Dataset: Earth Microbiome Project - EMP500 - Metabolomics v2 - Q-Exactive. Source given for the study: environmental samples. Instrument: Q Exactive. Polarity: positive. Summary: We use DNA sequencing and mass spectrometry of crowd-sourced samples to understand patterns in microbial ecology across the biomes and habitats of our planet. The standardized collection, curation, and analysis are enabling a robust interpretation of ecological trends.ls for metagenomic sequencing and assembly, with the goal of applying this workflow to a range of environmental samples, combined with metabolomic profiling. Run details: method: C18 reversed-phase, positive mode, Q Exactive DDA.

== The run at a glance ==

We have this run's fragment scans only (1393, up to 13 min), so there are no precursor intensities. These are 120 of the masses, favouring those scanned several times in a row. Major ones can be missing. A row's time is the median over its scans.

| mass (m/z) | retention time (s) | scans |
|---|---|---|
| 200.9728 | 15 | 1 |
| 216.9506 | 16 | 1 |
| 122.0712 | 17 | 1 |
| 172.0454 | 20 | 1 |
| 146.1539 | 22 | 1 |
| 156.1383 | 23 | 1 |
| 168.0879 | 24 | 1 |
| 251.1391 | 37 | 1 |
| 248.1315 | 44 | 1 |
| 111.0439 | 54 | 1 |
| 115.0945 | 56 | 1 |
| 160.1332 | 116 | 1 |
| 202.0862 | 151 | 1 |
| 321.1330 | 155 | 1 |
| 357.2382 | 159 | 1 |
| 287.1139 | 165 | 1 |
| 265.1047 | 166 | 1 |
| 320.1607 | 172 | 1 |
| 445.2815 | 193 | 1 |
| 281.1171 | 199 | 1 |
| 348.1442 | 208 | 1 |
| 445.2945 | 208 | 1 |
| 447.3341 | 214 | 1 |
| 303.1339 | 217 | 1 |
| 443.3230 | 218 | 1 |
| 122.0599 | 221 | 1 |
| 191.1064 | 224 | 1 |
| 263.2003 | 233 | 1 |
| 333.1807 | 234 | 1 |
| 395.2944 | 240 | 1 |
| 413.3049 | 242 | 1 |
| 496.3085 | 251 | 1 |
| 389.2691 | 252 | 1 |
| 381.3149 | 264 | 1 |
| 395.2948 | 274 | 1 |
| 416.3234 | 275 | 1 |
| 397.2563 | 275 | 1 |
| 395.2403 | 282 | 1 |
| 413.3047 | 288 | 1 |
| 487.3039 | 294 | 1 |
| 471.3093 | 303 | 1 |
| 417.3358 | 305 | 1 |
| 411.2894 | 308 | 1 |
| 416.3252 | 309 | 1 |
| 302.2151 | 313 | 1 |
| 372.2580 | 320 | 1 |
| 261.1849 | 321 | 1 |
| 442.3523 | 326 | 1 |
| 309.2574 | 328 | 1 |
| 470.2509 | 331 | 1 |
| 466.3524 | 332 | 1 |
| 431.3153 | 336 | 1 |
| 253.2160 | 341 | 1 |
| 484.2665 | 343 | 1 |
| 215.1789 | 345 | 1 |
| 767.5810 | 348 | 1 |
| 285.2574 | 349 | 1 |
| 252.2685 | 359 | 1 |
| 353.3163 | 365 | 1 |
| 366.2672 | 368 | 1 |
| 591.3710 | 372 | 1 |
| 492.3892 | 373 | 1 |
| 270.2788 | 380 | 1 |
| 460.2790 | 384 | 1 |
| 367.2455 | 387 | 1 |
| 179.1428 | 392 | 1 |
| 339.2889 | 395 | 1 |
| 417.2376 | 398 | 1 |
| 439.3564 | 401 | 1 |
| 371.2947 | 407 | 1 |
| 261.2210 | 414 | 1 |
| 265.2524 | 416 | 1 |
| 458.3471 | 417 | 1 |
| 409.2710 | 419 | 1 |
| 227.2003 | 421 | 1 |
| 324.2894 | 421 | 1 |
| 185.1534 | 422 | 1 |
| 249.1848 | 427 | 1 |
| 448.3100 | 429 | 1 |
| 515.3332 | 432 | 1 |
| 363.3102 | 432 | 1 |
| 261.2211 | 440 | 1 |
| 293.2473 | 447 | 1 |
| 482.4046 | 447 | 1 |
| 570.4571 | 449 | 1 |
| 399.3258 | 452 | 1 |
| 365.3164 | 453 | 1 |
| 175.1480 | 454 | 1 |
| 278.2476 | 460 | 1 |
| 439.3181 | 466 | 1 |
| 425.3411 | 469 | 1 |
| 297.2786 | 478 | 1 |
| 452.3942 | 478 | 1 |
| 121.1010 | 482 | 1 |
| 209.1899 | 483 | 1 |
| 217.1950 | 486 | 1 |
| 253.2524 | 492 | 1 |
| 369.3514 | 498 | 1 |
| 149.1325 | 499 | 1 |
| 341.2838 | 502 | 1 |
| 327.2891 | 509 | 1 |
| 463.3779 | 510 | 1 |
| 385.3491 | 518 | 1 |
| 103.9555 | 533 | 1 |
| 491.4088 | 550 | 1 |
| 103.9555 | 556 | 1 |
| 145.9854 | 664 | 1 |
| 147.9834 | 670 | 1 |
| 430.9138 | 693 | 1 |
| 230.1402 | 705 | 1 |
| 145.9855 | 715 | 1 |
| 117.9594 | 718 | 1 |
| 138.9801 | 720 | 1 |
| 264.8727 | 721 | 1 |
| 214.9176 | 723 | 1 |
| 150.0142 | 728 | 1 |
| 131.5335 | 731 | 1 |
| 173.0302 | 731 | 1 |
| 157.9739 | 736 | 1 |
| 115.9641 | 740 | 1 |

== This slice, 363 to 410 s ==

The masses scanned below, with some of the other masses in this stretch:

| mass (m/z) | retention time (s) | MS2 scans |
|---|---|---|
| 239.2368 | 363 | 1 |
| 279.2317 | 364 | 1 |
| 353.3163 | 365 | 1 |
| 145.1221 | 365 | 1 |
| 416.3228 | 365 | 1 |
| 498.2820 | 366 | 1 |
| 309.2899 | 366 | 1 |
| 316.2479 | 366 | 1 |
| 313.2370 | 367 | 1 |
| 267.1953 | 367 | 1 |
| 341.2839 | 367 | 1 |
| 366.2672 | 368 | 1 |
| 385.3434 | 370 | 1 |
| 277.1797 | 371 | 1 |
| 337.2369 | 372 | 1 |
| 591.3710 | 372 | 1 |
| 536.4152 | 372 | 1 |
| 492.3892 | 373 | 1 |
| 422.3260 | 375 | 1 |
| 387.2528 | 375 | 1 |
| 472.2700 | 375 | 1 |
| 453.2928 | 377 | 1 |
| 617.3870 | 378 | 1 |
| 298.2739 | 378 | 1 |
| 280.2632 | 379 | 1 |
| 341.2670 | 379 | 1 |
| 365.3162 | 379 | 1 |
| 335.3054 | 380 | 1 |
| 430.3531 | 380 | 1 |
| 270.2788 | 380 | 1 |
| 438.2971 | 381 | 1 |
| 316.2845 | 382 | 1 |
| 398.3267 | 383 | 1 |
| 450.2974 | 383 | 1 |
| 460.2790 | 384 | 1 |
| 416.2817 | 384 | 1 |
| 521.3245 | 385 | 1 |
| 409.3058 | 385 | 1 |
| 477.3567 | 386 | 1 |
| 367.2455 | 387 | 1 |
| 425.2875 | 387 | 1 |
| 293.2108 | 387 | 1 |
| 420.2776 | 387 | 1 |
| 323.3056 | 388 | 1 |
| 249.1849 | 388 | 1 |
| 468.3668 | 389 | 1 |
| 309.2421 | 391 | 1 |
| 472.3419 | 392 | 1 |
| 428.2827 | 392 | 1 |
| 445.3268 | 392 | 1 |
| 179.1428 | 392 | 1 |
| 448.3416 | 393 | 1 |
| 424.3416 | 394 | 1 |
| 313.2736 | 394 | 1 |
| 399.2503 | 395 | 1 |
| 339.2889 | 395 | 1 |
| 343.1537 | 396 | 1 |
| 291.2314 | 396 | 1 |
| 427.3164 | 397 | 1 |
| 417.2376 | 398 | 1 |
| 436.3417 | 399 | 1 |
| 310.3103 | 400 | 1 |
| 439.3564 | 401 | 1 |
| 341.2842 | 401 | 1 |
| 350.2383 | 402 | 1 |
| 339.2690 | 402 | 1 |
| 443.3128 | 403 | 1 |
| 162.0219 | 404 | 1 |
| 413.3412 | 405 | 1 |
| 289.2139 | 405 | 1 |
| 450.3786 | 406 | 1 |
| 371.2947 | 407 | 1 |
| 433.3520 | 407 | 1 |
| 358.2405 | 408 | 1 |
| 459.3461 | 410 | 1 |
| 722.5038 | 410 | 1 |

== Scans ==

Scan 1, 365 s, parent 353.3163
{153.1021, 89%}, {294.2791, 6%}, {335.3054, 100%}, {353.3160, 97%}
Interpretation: Composition C21H41N2O2+; not identified further. Confidence 0.99.
Annotated peaks:
153.1021 C8H13N2O+
294.2791 C19H36NO+ (loss of C2H5NO)
335.3054 C21H39N2O+ (loss of H2O)
353.3160 C21H41N2O2+ (precursor)

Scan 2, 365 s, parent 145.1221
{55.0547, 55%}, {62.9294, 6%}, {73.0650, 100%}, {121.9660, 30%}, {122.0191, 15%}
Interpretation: Composition C8H17O2+; not identified further. Confidence 0.94.
Annotated peaks:
55.0547 C4H7+ (loss of C4H10O2)
73.0650 C4H9O+ (loss of C4H8O)

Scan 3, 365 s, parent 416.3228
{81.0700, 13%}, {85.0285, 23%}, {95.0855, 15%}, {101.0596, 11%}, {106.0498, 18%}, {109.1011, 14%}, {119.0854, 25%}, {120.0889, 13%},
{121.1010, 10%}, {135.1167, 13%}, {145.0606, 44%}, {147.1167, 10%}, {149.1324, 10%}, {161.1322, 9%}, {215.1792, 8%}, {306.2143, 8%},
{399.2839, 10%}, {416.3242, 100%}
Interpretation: Tentative composition C27H43O3+. What was isolated is the M+1 isotope of that ion. Confidence 0.89.

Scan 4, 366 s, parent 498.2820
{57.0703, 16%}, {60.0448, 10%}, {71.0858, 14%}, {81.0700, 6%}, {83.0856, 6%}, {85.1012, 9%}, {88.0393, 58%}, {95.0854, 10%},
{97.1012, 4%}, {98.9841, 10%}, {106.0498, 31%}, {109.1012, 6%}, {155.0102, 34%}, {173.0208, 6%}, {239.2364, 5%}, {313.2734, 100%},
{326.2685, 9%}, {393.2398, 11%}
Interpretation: A weak lead: LPS 16:0, C22H44NO9P, [M+H]+. Confidence 0.61.
Annotated peaks:
57.0703 C4H9+
60.0448 C2H6NO+
71.0858 C5H11+
81.0700 C6H9+
83.0856 C6H11+
85.1012 C6H13+
88.0393 C3H6NO2+
95.0854 C7H11+
98.9841 H4O4P+
106.0498 C3H8NO3+
109.1012 C8H13+
155.0102 C3H8O5P+
173.0208 C3H10O6P+
239.2364 C16H31O+
313.2734 C19H37O3+ (loss of C3H8NO6P)
326.2685 C19H36NO3+ (loss of C3H9O6P)
393.2398 C19H38O6P+ (loss of C3H7NO3)

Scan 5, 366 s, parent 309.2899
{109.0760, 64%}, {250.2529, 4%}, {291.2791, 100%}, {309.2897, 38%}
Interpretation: Composition C19H37N2O+; not identified further. Confidence 1.00.
Annotated peaks:
109.0760 C6H9N2+
291.2791 C19H35N2+ (loss of H2O)
309.2897 C19H37N2O+ (precursor)

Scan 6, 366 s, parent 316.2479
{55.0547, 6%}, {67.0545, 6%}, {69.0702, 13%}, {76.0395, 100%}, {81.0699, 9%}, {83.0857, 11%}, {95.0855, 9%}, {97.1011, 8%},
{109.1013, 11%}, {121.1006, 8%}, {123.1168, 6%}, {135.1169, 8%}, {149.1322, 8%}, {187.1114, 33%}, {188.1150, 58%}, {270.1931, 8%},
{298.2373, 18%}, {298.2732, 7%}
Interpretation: Composition C17H34NO4+; not identified further. Confidence 1.00. Class: Carboxylic acids and derivatives.
Annotated peaks:
55.0547 C4H7+
67.0545 C5H7+
69.0702 C5H9+
76.0395 C2H6NO2+
81.0699 C6H9+
83.0857 C6H11+
95.0855 C7H11+
97.1011 C7H13+
109.1013 C8H13+
123.1168 C9H15+ (loss of C8H19NO4)
149.1322 C11H17+
298.2373 C17H32NO3+ (loss of H2O)

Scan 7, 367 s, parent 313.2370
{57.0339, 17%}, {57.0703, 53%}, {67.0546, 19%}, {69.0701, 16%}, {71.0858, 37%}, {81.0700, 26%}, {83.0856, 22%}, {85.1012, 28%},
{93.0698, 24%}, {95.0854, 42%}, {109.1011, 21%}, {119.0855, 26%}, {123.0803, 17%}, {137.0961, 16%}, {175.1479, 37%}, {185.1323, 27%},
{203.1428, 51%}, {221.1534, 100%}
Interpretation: Composition C18H33O4+; not identified further. Confidence 0.98.
Annotated peaks:
57.0339 C3H5O+
57.0703 C4H9+
67.0546 C5H7+
69.0701 C5H9+
71.0858 C5H11+
81.0700 C6H9+
83.0856 C6H11+
85.1012 C6H13+
93.0698 C7H9+
95.0854 C7H11+
109.1011 C8H13+
119.0855 C9H11+
123.0803 C8H11O+ (loss of C10H22O3)
137.0961 C9H13O+ (loss of C9H20O3)
Possible structures for C18H32O4 [M+H]+ (probability):
CCOC(=O)C=CCCCCCCCCCCC(=O)OCC (in silico): 0.10
none of these: 0.90

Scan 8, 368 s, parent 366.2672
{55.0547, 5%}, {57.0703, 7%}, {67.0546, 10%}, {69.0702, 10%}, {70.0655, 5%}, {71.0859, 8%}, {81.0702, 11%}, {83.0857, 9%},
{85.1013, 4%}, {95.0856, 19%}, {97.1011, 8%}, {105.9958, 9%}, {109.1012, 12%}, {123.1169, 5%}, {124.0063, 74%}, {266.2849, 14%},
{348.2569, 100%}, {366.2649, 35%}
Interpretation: Ion C18H40NO4S+, likely [M+H]+ of C18H39NO4S; structure open. Confidence 0.97. Class: Organic sulfonic acids and derivatives.
Annotated peaks:
55.0547 C4H7+
57.0703 C4H9+
67.0546 C5H7+
69.0702 C5H9+
70.0655 C4H8N+
71.0859 C5H11+
81.0702 C6H9+
83.0857 C6H11+
95.0856 C7H11+
97.1011 C7H13+
105.9958 C2H4NO2S+
109.1012 C8H13+
123.1169 C9H15+
124.0063 C2H6NO3S+
266.2849 C18H36N+
348.2569 C18H38NO3S+ (loss of H2O)
366.2649 C18H40NO4S+ (precursor)
Possible structures for C18H39NO4S [M+H]+ (probability):
2-amino-3-hydroxy-octadecane-1-sulfonate, CCCCCCCCCCCCCCCC(O)C(N)CS(=O)(=O)O: 0.49
none of these: 0.51

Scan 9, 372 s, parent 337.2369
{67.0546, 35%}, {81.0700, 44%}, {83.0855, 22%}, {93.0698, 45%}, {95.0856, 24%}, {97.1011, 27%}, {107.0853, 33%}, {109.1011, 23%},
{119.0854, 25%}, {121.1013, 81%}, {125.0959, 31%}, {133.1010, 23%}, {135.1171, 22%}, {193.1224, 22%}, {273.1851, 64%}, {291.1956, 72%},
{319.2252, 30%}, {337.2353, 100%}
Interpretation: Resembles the [M+H-H2O]+ spectrum of FA 18:3;O2 (m/z 293.2111); the precursor differs by +C2H4O. 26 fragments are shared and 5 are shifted. Ion formula C20H33O4+. Treat the relationship as a lead only.
Annotated peaks:
67.0546 C5H7+
81.0700 C6H9+
83.0855 C6H11+
93.0698 C7H9+
95.0856 C7H11+
97.1011 C7H13+
107.0853 C8H11+
109.1011 C8H13+
119.0854 C9H11+
125.0959 C8H13O+
133.1010 C10H13+
193.1224 C12H17O2+ (loss of C8H16O2)
337.2353 C20H33O4+ (precursor)

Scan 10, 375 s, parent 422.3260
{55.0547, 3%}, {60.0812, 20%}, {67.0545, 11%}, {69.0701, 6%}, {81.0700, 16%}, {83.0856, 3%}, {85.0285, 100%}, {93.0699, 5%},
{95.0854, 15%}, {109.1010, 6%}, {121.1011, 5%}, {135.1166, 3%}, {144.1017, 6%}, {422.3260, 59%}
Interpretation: Fragments are those of a acylcarnitine. Mass fits CAR 18:3, C25H43NO4, as [M+H]+.
Annotated peaks:
60.0812 C3H10N+
67.0545 C5H7+
69.0701 C5H9+
81.0700 C6H9+
85.0285 C4H5O2+
93.0699 C7H9+
95.0854 C7H11+
109.1010 C8H13+
144.1017 C7H14NO2+
422.3260 C25H44NO4+ (precursor)

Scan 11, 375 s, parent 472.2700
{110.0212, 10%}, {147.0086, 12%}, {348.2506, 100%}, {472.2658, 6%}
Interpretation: Tentative composition C22H43NNaO6S+. Another ion of the same compound would help confirm this. Confidence 0.71.
Annotated peaks:
110.0212 C3H5NNaO2+
147.0086 C3H8NaO3S+
348.2506 C19H35NNaO3+ (loss of C3H8O3S)
472.2658 C22H43NNaO6S+ (precursor)

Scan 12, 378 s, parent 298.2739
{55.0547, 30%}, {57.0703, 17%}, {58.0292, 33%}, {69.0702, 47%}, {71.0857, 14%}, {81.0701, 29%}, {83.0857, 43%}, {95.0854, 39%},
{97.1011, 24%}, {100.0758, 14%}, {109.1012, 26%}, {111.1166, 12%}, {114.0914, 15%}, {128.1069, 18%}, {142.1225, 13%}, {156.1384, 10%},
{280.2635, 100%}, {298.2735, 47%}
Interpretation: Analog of FA 18:2; mass difference +17.0265, +H3N. (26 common, 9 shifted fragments) Ion formula C18H36NO2+. The scaffold is a hypothesis.
Annotated peaks:
57.0703 C4H9+
69.0702 C5H9+
71.0857 C5H11+
81.0701 C6H9+
83.0857 C6H11+
95.0854 C7H11+
97.1011 C7H13+
109.1012 C8H13+ (loss of C10H23NO2)
111.1166 C8H15+ (loss of C10H21NO2)
114.0914 C6H12NO+ (loss of C12H24O)
128.1069 C7H14NO+ (loss of C11H22O)
142.1225 C8H16NO+ (loss of C10H20O)
156.1384 C9H18NO+ (loss of C9H18O)
280.2635 C18H34NO+ (loss of H2O)
298.2735 C18H36NO2+ (precursor)

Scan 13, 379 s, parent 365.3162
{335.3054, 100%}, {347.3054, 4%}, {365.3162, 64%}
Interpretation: Composition C22H41N2O2+; not identified further. Confidence 0.96.
Annotated peaks:
335.3054 C21H39N2O+ (loss of CH2O)
365.3162 C22H41N2O2+ (precursor)

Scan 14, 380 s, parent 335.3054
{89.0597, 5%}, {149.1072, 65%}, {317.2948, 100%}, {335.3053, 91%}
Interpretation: Composition C21H39N2O+; not identified further. Confidence 0.99.
Annotated peaks:
149.1072 C9H13N2+ (loss of C12H26O)
317.2948 C21H37N2+ (loss of H2O)
335.3053 C21H39N2O+ (precursor)

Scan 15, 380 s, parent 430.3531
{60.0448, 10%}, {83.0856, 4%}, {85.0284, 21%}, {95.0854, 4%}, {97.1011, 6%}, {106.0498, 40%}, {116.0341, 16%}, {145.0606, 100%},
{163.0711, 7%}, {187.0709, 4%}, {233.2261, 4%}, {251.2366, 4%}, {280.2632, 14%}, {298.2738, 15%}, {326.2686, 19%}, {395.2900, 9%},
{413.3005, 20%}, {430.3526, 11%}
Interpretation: By mass alone: 145.0606 C5H9N2O3+, 116.0341 C4H6NO3+, 106.0498 C3H8NO3+, 97.1011 C7H13+, 85.0284 C4H5O2+, 60.0448 C2H6NO+.

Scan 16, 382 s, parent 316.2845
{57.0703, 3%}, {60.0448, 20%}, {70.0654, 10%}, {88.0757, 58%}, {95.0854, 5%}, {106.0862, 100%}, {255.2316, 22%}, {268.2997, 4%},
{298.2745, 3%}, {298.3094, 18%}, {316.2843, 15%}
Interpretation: Likely N,N-bis(2-hydroxyethyl)tetradecanamide, CCCCCCCCCCCCCC(=O)N(CCO)CCO or a close isomer (C18H37NO3, [M+H]+). Confidence 0.71.
Annotated peaks:
60.0448 C2H6NO+
70.0654 C4H8N+
88.0757 C4H10NO+
95.0854 C7H11+
106.0862 C4H12NO2+
255.2316 C16H31O2+ (loss of C2H7NO)
316.2843 C18H38NO3+ (precursor)

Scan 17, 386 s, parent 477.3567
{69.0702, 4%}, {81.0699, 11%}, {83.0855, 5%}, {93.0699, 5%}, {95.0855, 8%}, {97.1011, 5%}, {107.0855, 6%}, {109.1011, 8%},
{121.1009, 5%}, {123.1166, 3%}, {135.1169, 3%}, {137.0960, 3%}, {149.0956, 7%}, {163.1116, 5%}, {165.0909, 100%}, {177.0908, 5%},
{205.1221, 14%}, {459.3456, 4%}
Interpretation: Composition C29H49O5+; not identified further. Confidence 1.00.
Annotated peaks:
69.0702 C5H9+
81.0699 C6H9+
83.0855 C6H11+
93.0699 C7H9+
95.0855 C7H11+
97.1011 C7H13+
107.0855 C8H11+
109.1011 C8H13+
149.0956 C10H13O+
163.1116 C11H15O+
165.0909 C10H13O2+
177.0908 C11H13O2+
205.1221 C13H17O2+
459.3456 C29H47O4+ (loss of H2O)

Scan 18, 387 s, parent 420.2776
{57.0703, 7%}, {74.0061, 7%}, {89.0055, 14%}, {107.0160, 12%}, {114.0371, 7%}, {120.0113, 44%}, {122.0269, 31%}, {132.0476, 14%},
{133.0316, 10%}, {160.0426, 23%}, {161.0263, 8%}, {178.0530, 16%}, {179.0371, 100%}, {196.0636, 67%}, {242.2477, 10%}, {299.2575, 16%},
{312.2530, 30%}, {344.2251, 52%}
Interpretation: Ion C21H42NO5S+, likely [M+H]+ of C21H41NO5S; structure open. Confidence 0.93. Class: Carboxylic acids and derivatives.
Annotated peaks:
57.0703 C4H9+
74.0061 C2H4NS+
89.0055 C3H5OS+
107.0160 C3H7O2S+
114.0371 C5H8NS+
120.0113 C3H6NO2S+
122.0269 C3H8NO2S+
132.0476 C5H10NOS+
133.0316 C5H9O2S+
160.0426 C6H10NO2S+
161.0263 C6H9O3S+
178.0530 C6H12NO3S+
179.0371 C6H11O4S+
196.0636 C6H14NO4S+
242.2477 C15H32NO+ (loss of C6H10O4S)
299.2575 C18H35O3+ (loss of C3H7NO2S)
312.2530 C18H34NO3+ (loss of C3H8O2S)
344.2251 C18H34NO3S+ (loss of C3H8O2)
Possible structures for C21H41NO5S [M+H]+ (probability):
CCCCCCCCCCCCCCC(=O)NC(CSCC(O)CO)C(=O)O (in silico): 0.23
none of these: 0.77

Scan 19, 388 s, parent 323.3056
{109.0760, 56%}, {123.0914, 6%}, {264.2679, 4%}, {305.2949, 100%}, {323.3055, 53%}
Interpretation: Composition C20H39N2O+; not identified further. Confidence 0.99.
Annotated peaks:
109.0760 C6H9N2+
123.0914 C7H11N2+
305.2949 C20H37N2+ (loss of H2O)
323.3055 C20H39N2O+ (precursor)

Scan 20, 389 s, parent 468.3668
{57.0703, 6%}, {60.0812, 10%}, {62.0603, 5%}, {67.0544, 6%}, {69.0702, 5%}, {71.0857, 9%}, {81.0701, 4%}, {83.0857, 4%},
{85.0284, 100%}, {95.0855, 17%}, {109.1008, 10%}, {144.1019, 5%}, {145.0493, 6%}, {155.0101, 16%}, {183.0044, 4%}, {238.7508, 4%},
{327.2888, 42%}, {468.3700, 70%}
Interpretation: [M+H]+ of CAR 20:2;O, C27H49NO5 (rule-based lipid annotation).
Annotated peaks:
57.0703 C4H9+
60.0812 C3H10N+
62.0603 C2H8NO+
67.0544 C5H7+
69.0702 C5H9+
71.0857 C5H11+
81.0701 C6H9+
83.0857 C6H11+
85.0284 C4H5O2+
95.0855 C7H11+
109.1008 C8H13+
144.1019 C7H14NO2+
145.0493 C6H9O4+
327.2888 C20H39O3+ (loss of C7H11NO2)
468.3700 C27H50NO5+ (precursor)

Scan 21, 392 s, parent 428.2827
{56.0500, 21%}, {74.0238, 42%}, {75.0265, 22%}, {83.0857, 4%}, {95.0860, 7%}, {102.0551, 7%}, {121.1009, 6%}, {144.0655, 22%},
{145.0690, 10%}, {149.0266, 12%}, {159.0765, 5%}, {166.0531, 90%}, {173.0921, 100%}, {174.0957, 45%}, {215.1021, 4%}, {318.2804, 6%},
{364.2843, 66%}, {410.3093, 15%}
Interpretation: Tentative composition C23H42NO4S+. Confidence 0.56.
Annotated peaks:
56.0500 C3H6N+
74.0238 C2H4NO2+
75.0265 C3H7S+
83.0857 C6H11+
95.0860 C7H11+
102.0551 C4H8NO2+
144.0655 C6H10NO3+
149.0266 C5H9O3S+
166.0531 C5H12NO3S+
364.2843 C22H38NO3+ (loss of CH4OS)

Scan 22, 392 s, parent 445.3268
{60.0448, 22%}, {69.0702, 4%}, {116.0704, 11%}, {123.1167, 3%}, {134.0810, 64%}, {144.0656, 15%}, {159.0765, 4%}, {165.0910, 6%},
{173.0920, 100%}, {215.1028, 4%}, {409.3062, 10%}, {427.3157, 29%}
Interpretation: Ion C23H45N2O6+, likely [M+H]+ of C23H44N2O6; structure open. Confidence 0.99.
Annotated peaks:
60.0448 C2H6NO+
116.0704 C5H10NO2+
134.0810 C5H12NO3+
144.0656 C6H10NO3+
159.0765 C6H11N2O3+
165.0910 C10H13O2+
173.0920 C7H13N2O3+
409.3062 C23H41N2O4+ (loss of 2 H2O)
427.3157 C23H43N2O5+ (loss of H2O)

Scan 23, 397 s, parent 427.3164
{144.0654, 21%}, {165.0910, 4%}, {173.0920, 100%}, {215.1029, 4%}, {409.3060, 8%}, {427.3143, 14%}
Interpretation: Tentative composition C23H43N2O5+. Confidence 0.79. Class: Carboxylic acids and derivatives.
Annotated peaks:
144.0654 C6H10NO3+
173.0920 C7H13N2O3+
215.1029 C9H15N2O4+
409.3060 C23H41N2O4+ (loss of H2O)
427.3143 C23H43N2O5+ (precursor)

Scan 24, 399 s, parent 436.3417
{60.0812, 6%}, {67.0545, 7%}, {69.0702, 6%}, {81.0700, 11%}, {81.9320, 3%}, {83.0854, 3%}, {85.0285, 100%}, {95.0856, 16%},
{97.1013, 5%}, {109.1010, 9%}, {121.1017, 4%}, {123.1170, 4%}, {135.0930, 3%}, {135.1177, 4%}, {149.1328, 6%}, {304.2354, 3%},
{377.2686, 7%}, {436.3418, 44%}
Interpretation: Level 3: CAR 19:3 | C26H45NO4 | [M+H]+.
Annotated peaks:
60.0812 C3H10N+
67.0545 C5H7+
69.0702 C5H9+
81.0700 C6H9+
85.0285 C4H5O2+
95.0856 C7H11+
97.1013 C7H13+
109.1010 C8H13+
123.1170 C9H15+
149.1328 C11H17+
377.2686 C23H37O4+ (loss of C3H9N)
436.3418 C26H46NO4+ (precursor)

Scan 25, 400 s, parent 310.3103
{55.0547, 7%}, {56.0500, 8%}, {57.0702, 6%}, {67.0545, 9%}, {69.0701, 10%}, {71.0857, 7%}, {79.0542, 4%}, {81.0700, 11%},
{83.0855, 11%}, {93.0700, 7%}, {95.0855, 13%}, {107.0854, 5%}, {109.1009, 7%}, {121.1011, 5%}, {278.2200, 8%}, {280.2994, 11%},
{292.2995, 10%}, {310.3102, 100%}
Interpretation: Composition C20H40NO+; not identified further. Confidence 1.00.
Annotated peaks:
55.0547 C4H7+
56.0500 C3H6N+
57.0702 C4H9+
67.0545 C5H7+
69.0701 C5H9+
71.0857 C5H11+
79.0542 C6H7+
81.0700 C6H9+
83.0855 C6H11+
93.0700 C7H9+
95.0855 C7H11+
107.0854 C8H11+
109.1009 C8H13+
280.2994 C19H38N+ (loss of CH2O)
292.2995 C20H38N+ (loss of H2O)
310.3102 C20H40NO+ (precursor)

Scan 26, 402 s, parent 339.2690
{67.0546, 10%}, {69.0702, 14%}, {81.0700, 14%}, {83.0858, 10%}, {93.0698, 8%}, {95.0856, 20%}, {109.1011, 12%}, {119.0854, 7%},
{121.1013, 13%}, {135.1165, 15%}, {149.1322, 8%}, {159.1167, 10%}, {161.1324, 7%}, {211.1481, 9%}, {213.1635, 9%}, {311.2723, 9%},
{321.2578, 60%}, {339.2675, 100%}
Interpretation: Tentative composition C24H35O+. Confidence 0.73.
Annotated peaks:
67.0546 C5H7+
69.0702 C5H9+
81.0700 C6H9+
83.0858 C6H11+
93.0698 C7H9+
95.0856 C7H11+
109.1011 C8H13+
119.0854 C9H11+
149.1322 C11H17+ (loss of C13H18O)
159.1167 C12H15+ (loss of C12H20O)
161.1324 C12H17+ (loss of C12H18O)
211.1481 C16H19+ (loss of C8H16O)
213.1635 C16H21+ (loss of C8H14O)
311.2723 C23H35+ (loss of CO)
321.2578 C24H33+ (loss of H2O)
339.2675 C24H35O+ (precursor)

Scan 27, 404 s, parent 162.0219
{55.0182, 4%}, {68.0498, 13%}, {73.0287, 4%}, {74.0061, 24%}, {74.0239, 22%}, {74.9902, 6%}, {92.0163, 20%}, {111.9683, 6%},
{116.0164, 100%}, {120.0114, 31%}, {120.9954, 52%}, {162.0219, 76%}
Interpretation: Composition C5H8NO3S+; not identified further. Confidence 1.00.
Annotated peaks:
68.0498 C4H6N+ (loss of CH2O3S)
74.0061 C2H4NS+ (loss of C3H4O3)
74.0239 C2H4NO2+ (loss of C3H4OS)
74.9902 C2H3OS+ (loss of C3H5NO2)
92.0163 C2H6NOS+ (loss of C3H2O2)
116.0164 C4H6NOS+ (loss of CH2O2)
120.0114 C3H6NO2S+ (loss of C2H2O)
120.9954 C3H5O3S+ (loss of C2H3N)
162.0219 C5H8NO3S+ (precursor)

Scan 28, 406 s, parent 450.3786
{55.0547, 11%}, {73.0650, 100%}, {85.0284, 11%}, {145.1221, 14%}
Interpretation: Ion C24H52NO6+, likely [M+NH4]+ of C24H48O6; structure open. Confidence 0.82.
Annotated peaks:
55.0547 C4H7+
73.0650 C4H9O+
85.0284 C4H5O2+
145.1221 C8H17O2+
Possible structures for C24H48O6 [M+NH4]+ (probability):
1,6,11,16,21,26-hexaoxacyclotriacontane, C1CCOCCCCOCCCCOCCCCOCCCCOCCCCOC1: 0.48
none of these: 0.52

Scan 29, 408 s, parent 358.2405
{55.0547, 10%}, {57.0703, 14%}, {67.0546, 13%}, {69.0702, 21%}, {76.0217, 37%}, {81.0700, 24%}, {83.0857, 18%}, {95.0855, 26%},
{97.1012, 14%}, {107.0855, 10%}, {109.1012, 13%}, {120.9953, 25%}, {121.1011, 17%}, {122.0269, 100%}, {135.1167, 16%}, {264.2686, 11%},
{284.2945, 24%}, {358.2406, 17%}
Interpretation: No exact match. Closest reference: 3-hydroxylauroyl cysteine, CCCCCCCCCC(O)CC(=O)NC(CS)C(=O)O ([M+H-H2O]+ 302.1784), shifted by +56.0626 (+C4H8). (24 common, 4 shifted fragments) That gives C19H36NO3S+. Likely change: C4H8 more (longer chain). Treat the relationship as a lead only.
Annotated peaks:
55.0547 C4H7+
57.0703 C4H9+
67.0546 C5H7+
69.0702 C5H9+
76.0217 C2H6NS+
81.0700 C6H9+
83.0857 C6H11+
95.0855 C7H11+
97.1012 C7H13+
107.0855 C8H11+
109.1012 C8H13+
122.0269 C3H8NO2S+
358.2406 C19H36NO3S+ (precursor)

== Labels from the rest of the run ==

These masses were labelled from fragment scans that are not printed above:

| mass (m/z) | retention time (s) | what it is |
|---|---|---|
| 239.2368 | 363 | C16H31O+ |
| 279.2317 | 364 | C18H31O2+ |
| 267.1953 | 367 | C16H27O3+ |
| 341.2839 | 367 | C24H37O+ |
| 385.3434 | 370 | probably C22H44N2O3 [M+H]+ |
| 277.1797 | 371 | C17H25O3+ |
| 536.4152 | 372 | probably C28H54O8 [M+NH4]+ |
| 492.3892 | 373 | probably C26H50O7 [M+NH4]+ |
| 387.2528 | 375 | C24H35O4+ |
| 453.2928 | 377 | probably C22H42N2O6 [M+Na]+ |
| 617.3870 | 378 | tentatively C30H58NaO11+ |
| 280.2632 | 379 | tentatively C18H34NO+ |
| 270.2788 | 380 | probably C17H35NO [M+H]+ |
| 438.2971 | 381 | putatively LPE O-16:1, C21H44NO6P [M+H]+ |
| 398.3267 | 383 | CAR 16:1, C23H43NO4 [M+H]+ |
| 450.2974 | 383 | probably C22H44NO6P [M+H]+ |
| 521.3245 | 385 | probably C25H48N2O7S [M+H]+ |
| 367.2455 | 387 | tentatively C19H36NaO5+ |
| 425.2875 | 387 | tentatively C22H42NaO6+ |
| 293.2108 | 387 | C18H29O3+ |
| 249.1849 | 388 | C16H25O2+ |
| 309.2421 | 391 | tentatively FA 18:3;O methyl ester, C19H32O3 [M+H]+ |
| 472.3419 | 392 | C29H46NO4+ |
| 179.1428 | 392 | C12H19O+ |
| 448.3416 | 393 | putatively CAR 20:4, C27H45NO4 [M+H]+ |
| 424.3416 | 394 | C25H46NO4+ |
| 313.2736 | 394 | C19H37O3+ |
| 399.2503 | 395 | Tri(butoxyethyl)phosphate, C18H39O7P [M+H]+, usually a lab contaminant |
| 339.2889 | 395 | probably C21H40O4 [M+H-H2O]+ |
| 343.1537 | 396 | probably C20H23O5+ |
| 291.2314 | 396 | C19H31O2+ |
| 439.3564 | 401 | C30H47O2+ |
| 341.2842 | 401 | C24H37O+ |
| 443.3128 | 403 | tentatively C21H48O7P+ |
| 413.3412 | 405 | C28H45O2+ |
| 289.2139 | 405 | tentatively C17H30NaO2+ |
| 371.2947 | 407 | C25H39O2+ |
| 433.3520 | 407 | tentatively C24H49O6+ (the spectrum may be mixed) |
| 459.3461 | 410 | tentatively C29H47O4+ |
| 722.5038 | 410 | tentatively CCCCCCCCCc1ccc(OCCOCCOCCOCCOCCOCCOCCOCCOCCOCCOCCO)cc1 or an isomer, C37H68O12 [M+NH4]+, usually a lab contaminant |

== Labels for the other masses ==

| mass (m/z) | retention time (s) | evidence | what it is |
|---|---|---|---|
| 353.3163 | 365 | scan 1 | C21H41N2O2+ |
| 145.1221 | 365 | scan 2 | C8H17O2+ |
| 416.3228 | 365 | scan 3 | perhaps an isotope peak of C27H43O3+ |
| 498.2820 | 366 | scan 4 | tentatively LPS 16:0, C22H44NO9P [M+H]+ |
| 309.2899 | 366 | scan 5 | C19H37N2O+ |
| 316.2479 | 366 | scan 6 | C17H34NO4+ |
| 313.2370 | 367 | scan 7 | C18H33O4+ |
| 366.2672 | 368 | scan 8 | probably C18H39NO4S [M+H]+ |
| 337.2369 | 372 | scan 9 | C20H33O4+ |
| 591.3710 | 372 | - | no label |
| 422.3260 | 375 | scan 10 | CAR 18:3, C25H43NO4 [M+H]+ |
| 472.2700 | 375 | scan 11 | tentatively C22H43NNaO6S+ |
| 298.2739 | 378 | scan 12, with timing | probably [M+H-H2O]+ of the molecule that gives 316.2845 (likely N,N-bis(2-hydroxyethyl)tetradecanamide or an isomer), usually a lab contaminant |
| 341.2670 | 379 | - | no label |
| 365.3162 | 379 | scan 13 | C22H41N2O2+ |
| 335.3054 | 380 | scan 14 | C21H39N2O+ |
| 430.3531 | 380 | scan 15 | no label |
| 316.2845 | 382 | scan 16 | likely N,N-bis(2-hydroxyethyl)tetradecanamide or an isomer, C18H37NO3 [M+H]+, usually a lab contaminant |
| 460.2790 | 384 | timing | probably [M+Na]+ of the molecule that gives 438.2971 (putatively LPE O-16:1) |
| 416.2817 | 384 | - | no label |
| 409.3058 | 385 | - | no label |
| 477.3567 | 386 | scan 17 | C29H49O5+ |
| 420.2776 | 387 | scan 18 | probably C21H41NO5S [M+H]+ |
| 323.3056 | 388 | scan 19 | C20H39N2O+ |
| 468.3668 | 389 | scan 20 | CAR 20:2;O, C27H49NO5 [M+H]+ |
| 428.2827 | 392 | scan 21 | tentatively C23H42NO4S+ |
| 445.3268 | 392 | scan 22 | probably C23H44N2O6 [M+H]+ |
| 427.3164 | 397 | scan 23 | tentatively C23H43N2O5+ |
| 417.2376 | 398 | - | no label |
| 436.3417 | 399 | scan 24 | CAR 19:3, C26H45NO4 [M+H]+ |
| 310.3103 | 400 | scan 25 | C20H40NO+ |
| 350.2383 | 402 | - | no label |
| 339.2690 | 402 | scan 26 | tentatively C24H35O+ |
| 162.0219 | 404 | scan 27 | C5H8NO3S+ |
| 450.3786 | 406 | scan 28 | probably C24H48O6 [M+NH4]+ |
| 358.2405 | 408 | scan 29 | C19H36NO3S+ |

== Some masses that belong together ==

- At 381 s, 2 masses probably come from one molecule, putatively LPE O-16:1 (C21H44NO6P): 438.2971 [M+H]+ and 460.2790 [M+Na]+.
- At 382 s, 2 masses probably come from one molecule, likely N,N-bis(2-hydroxyethyl)tetradecanamide or an isomer (C18H37NO3), usually a lab contaminant: 316.2845 [M+H]+ and 298.2739 [M+H-H2O]+.